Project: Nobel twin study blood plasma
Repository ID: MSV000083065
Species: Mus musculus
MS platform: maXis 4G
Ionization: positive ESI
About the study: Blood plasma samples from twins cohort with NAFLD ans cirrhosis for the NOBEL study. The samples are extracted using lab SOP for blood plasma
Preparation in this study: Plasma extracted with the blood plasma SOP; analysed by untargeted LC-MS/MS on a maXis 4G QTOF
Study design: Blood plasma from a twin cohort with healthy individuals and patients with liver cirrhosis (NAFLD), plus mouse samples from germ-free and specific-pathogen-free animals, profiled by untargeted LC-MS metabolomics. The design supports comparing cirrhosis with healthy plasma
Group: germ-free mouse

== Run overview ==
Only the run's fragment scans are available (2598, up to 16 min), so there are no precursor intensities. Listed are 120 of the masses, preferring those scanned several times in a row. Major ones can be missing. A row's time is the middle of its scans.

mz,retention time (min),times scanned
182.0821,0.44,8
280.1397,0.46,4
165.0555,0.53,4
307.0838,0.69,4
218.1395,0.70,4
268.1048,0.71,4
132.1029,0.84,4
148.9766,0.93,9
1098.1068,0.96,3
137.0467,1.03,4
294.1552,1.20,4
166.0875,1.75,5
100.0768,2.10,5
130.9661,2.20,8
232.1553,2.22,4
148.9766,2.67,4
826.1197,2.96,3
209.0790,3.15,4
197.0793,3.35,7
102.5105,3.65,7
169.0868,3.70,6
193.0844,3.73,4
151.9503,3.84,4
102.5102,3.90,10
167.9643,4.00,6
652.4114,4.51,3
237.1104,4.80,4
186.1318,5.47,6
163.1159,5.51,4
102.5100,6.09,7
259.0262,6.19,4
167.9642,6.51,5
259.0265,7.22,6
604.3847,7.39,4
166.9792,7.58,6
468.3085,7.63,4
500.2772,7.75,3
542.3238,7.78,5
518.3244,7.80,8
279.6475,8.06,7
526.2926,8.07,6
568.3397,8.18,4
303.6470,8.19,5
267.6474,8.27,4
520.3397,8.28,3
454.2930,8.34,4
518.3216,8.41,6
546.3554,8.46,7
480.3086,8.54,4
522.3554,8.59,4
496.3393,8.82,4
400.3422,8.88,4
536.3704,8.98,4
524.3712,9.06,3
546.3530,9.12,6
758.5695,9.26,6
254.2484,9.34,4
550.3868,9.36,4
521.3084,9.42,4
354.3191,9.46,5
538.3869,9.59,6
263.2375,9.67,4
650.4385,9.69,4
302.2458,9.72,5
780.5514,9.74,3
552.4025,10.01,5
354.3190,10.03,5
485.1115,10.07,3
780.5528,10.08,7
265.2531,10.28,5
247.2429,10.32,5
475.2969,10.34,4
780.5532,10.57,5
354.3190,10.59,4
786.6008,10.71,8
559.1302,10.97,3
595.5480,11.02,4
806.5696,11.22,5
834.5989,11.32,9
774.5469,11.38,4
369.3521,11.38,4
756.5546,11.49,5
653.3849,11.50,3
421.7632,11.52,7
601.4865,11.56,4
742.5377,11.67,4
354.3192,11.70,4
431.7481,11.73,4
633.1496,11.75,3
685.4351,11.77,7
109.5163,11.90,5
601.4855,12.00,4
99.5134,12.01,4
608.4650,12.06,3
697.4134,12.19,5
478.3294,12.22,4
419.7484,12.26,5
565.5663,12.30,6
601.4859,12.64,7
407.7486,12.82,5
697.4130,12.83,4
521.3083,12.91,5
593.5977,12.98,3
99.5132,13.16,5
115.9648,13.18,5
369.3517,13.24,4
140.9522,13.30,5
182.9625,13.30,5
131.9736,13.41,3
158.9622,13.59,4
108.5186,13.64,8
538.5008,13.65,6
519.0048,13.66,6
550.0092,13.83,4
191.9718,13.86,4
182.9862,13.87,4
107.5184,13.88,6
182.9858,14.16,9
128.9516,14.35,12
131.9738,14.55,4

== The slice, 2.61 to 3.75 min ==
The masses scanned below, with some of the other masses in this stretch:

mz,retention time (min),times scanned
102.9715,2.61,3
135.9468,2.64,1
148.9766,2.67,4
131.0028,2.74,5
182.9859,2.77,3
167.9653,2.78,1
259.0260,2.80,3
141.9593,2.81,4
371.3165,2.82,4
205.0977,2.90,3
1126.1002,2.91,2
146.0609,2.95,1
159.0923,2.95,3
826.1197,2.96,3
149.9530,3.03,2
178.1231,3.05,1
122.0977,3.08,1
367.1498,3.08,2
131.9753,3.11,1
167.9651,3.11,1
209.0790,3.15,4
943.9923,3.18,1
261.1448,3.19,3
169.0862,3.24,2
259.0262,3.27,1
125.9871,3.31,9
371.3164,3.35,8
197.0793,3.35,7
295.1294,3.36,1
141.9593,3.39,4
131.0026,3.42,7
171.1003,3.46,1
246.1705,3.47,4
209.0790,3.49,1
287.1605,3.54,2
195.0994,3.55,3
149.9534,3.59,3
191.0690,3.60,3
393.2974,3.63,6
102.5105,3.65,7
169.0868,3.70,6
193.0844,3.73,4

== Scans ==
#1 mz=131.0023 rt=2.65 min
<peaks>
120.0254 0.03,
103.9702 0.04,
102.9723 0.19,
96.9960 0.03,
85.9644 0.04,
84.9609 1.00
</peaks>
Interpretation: Reads as inorganic or metal-containing ion. Confidence 0.80.

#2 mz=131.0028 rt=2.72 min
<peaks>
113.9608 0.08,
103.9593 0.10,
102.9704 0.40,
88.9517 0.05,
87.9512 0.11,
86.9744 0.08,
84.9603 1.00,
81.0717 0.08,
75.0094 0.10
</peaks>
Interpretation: Reads as inorganic or metal-containing ion. Confidence 0.80.

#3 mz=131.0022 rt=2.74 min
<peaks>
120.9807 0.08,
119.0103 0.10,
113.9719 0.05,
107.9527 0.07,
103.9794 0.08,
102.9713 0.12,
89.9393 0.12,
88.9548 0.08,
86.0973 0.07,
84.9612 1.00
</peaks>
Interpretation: Reads as inorganic or metal-containing ion. Confidence 0.80.

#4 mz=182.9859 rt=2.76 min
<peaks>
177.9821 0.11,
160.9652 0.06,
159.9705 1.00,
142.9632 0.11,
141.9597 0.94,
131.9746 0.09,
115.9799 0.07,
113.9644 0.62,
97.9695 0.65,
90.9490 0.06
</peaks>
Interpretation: Reads as inorganic or metal-containing ion. Confidence 0.80.

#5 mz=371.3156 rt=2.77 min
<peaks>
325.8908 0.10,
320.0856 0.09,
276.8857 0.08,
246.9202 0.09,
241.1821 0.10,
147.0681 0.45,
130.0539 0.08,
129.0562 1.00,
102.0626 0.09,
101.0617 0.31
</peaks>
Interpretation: The ion is C22H43O4+. Confidence 0.98.
Annotated peaks: 241.1821: C14H25O3+; 129.0562: C6H9O3+

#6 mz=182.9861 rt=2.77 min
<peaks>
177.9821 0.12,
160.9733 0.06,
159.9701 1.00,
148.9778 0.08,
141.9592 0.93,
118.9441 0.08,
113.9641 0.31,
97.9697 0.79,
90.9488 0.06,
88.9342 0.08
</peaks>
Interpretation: Reads as inorganic or metal-containing ion. Confidence 0.80.

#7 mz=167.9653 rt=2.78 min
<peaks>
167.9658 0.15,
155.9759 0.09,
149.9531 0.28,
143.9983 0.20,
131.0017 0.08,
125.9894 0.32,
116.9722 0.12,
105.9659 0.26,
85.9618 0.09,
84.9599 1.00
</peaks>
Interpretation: Reads as inorganic or metal-containing ion. This scan alone may not settle the call. Confidence 0.78.

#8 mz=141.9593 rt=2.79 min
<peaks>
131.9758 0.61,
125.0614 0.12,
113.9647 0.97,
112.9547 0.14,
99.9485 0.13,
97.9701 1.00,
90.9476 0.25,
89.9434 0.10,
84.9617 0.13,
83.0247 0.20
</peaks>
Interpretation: Reads as inorganic or metal-containing ion. Confidence 0.80.

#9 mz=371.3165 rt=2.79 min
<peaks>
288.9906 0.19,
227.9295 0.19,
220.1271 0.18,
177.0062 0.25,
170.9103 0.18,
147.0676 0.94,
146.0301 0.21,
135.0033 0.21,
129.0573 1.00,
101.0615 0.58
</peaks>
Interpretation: Ion formula probably C22H43O4+. Some main peaks are unassigned, so the spectrum may be mixed.

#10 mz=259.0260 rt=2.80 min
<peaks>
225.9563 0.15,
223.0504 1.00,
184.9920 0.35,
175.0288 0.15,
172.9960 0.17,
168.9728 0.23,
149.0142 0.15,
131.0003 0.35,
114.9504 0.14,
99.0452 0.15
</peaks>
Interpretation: Precursor loses HCl to 223.0504. No confident formula. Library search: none.

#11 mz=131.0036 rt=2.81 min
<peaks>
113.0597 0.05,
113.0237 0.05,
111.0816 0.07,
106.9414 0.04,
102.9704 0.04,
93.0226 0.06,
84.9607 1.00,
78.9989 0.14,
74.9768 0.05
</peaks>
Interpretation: Reads as inorganic or metal-containing ion. Confidence 0.80.

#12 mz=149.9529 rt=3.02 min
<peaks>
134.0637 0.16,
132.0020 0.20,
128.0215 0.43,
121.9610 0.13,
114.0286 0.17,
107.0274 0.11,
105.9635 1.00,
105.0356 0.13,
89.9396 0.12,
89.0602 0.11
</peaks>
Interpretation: Precursor loses CO2 to 105.9635. No confident formula. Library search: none.

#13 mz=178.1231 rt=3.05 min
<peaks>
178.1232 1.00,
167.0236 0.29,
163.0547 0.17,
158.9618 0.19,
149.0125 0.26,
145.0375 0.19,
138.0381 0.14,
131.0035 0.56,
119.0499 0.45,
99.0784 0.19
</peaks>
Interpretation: Ion formula probably C11H16NO+. This spectrum alone may not be enough to confirm it. Some main peaks are unassigned, so the spectrum may be mixed.

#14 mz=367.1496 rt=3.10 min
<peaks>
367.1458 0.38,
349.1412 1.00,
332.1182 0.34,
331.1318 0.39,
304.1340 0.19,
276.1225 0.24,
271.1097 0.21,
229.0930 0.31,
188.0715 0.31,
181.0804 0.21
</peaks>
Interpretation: Ion formula probably C17H23N2O7+. This scan alone may not settle the call.

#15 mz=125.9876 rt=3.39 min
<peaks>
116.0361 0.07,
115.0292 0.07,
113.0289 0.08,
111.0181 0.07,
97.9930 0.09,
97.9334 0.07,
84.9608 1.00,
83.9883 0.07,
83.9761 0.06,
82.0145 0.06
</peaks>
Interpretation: Reads as inorganic or metal-containing ion. Confidence 0.80.

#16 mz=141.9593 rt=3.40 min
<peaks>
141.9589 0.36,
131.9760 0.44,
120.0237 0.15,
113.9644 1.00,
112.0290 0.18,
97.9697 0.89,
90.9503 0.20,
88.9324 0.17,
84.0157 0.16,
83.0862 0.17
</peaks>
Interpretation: Reads as inorganic or metal-containing ion. This scan alone may not settle the call. Confidence 0.78.

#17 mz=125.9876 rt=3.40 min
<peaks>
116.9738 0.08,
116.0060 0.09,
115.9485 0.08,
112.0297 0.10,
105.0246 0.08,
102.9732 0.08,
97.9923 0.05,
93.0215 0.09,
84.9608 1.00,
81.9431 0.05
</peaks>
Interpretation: Reads as inorganic or metal-containing ion. This scan alone may not settle the call. Confidence 0.75.

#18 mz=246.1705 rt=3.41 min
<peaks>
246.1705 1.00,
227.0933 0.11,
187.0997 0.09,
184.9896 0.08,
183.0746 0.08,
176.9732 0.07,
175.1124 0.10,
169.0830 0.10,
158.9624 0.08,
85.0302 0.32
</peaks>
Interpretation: The ion is C12H24NO4+. This scan alone may not settle the call.

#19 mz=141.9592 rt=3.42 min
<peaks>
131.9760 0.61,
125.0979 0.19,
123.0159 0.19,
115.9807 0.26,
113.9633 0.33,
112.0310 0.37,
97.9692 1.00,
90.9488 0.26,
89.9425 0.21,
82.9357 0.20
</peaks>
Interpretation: Reads as inorganic or metal-containing ion. Confidence 0.65.

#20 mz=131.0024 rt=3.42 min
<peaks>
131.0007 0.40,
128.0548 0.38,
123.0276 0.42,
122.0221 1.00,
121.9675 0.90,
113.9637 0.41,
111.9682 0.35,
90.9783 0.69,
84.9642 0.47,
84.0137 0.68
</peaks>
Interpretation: No confident formula. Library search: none.

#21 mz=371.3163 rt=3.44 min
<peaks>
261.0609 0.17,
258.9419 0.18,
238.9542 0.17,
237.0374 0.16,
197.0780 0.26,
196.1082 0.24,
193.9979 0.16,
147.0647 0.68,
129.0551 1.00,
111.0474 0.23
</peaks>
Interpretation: Ion formula probably C22H43O4+. Some main peaks are unassigned, so the spectrum may be mixed.

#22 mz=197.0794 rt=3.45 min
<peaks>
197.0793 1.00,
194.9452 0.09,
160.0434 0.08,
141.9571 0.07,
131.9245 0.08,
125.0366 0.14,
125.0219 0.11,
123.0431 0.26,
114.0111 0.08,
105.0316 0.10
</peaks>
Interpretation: Ion formula probably C8H14NaO4+. This spectrum alone may not be enough to confirm it.

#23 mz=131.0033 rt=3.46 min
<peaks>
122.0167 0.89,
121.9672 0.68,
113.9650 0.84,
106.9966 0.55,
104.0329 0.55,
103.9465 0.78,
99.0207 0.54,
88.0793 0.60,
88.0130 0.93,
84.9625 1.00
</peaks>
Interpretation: Precursor loses C2H6O to 84.9625. No confident formula. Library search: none.

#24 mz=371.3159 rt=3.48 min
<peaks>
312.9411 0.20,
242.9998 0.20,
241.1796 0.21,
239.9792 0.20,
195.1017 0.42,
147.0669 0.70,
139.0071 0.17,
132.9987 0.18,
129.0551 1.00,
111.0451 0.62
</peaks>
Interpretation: Ion formula probably C22H43O4+. Some main peaks are unassigned, so the spectrum may be mixed.

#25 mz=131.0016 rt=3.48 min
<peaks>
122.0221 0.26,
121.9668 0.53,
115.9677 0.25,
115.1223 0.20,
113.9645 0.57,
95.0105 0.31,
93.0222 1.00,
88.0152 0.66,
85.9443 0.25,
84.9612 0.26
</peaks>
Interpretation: Precursor loses C2H7N to 85.9443, C2H6O to 84.9612. No confident formula. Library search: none.

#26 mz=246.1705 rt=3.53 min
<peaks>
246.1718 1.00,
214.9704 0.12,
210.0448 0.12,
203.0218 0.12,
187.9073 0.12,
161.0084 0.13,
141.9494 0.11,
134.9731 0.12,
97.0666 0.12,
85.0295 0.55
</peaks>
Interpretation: Ion formula probably C12H24NO4+. Some main peaks are unassigned, so the spectrum may be mixed.

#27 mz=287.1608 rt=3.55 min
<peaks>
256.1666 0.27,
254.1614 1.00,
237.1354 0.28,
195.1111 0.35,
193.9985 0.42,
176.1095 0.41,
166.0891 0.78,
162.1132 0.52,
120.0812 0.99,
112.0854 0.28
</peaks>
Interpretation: No confident formula. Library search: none.

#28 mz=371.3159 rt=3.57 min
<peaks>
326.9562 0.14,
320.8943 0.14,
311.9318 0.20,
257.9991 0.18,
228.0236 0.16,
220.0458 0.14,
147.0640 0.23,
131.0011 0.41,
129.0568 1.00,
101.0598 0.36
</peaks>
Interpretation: Ion formula probably C22H43O4+. Some main peaks are unassigned, so the spectrum may be mixed.

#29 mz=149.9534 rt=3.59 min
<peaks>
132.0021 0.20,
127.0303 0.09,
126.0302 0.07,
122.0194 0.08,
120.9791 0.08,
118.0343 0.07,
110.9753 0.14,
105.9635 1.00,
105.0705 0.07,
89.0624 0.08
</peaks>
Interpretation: Precursor loses CO2 to 105.9635. No confident formula. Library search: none.

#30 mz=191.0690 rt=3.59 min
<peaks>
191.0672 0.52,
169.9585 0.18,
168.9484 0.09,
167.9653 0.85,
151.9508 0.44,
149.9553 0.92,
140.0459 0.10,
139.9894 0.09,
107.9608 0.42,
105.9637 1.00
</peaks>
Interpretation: Reads as inorganic or metal-containing ion. Confidence 0.80.

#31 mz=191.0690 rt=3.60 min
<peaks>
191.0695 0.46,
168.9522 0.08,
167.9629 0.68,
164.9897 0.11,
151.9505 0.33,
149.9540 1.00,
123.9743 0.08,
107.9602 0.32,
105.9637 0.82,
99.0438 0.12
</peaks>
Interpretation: Reads as inorganic or metal-containing ion. Confidence 0.80.

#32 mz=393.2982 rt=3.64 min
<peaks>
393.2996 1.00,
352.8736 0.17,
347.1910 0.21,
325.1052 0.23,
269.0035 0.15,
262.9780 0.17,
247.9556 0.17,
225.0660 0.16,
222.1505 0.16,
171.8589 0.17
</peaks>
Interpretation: Ion formula probably C22H42NaO4+. Another ion of the same compound would help confirm this. Some main peaks are unassigned, so the spectrum may be mixed.

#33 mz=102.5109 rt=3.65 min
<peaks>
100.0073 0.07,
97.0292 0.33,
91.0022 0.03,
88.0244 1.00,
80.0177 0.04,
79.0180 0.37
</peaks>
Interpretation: No confident formula. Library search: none.

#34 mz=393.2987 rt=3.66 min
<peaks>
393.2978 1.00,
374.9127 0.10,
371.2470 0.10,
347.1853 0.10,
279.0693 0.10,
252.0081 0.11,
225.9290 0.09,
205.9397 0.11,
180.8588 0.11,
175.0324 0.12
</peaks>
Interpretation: Ion formula probably C22H42NaO4+. Another ion of the same compound would help confirm this.

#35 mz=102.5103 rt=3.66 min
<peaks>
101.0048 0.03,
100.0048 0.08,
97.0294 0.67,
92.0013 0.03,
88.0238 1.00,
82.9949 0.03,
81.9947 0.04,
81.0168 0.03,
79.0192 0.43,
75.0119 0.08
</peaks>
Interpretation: No confident formula. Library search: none.

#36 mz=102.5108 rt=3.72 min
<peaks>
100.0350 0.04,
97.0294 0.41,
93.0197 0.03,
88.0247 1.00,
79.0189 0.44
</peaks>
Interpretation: No confident formula. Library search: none.

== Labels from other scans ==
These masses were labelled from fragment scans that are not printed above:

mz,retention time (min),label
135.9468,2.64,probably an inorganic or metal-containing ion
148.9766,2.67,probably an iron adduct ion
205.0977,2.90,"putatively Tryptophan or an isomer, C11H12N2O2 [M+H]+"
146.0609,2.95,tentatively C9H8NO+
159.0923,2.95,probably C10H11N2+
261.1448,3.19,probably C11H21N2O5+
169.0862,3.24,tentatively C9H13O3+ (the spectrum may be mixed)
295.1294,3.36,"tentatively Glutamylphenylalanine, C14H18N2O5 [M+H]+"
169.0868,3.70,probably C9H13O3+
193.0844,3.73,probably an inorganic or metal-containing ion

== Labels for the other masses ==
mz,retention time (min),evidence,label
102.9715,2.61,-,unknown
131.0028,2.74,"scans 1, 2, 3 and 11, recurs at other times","probably an inorganic or metal-containing ion (perhaps background, or a peak's tail)"
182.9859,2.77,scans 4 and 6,probably an inorganic or metal-containing ion
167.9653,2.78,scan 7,probably an inorganic or metal-containing ion
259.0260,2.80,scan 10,unknown
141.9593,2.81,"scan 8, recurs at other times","probably an inorganic or metal-containing ion (perhaps background, or a peak's tail)"
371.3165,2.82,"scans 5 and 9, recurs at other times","C22H43O4+ (perhaps background, or a peak's tail)"
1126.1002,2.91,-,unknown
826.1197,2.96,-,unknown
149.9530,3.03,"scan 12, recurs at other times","unknown (perhaps background, or a peak's tail)"
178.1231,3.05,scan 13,tentatively C11H16NO+ (the spectrum may be mixed)
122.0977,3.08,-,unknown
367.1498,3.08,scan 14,tentatively C17H23N2O7+
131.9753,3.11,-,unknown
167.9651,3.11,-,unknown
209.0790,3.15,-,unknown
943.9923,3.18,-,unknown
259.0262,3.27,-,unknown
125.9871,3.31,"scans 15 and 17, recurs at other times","probably an inorganic or metal-containing ion (perhaps background, or a peak's tail)"
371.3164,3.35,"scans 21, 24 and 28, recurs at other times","tentatively C22H43O4+ (the spectrum may be mixed) (perhaps background, or a peak's tail)"
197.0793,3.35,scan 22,tentatively C8H14NaO4+
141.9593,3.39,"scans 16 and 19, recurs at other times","probably an inorganic or metal-containing ion (perhaps background, or a peak's tail)"
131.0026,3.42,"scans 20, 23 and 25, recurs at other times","unknown (perhaps background, or a peak's tail)"
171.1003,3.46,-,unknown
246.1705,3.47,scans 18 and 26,probably C12H24NO4+
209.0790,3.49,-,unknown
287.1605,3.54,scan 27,unknown
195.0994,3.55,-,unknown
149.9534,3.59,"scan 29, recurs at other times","unknown (perhaps background, or a peak's tail)"
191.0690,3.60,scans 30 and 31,probably an inorganic or metal-containing ion
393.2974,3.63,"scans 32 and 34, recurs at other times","tentatively C22H42NaO4+ (the spectrum may be mixed) (perhaps background, or a peak's tail)"
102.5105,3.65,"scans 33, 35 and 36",unknown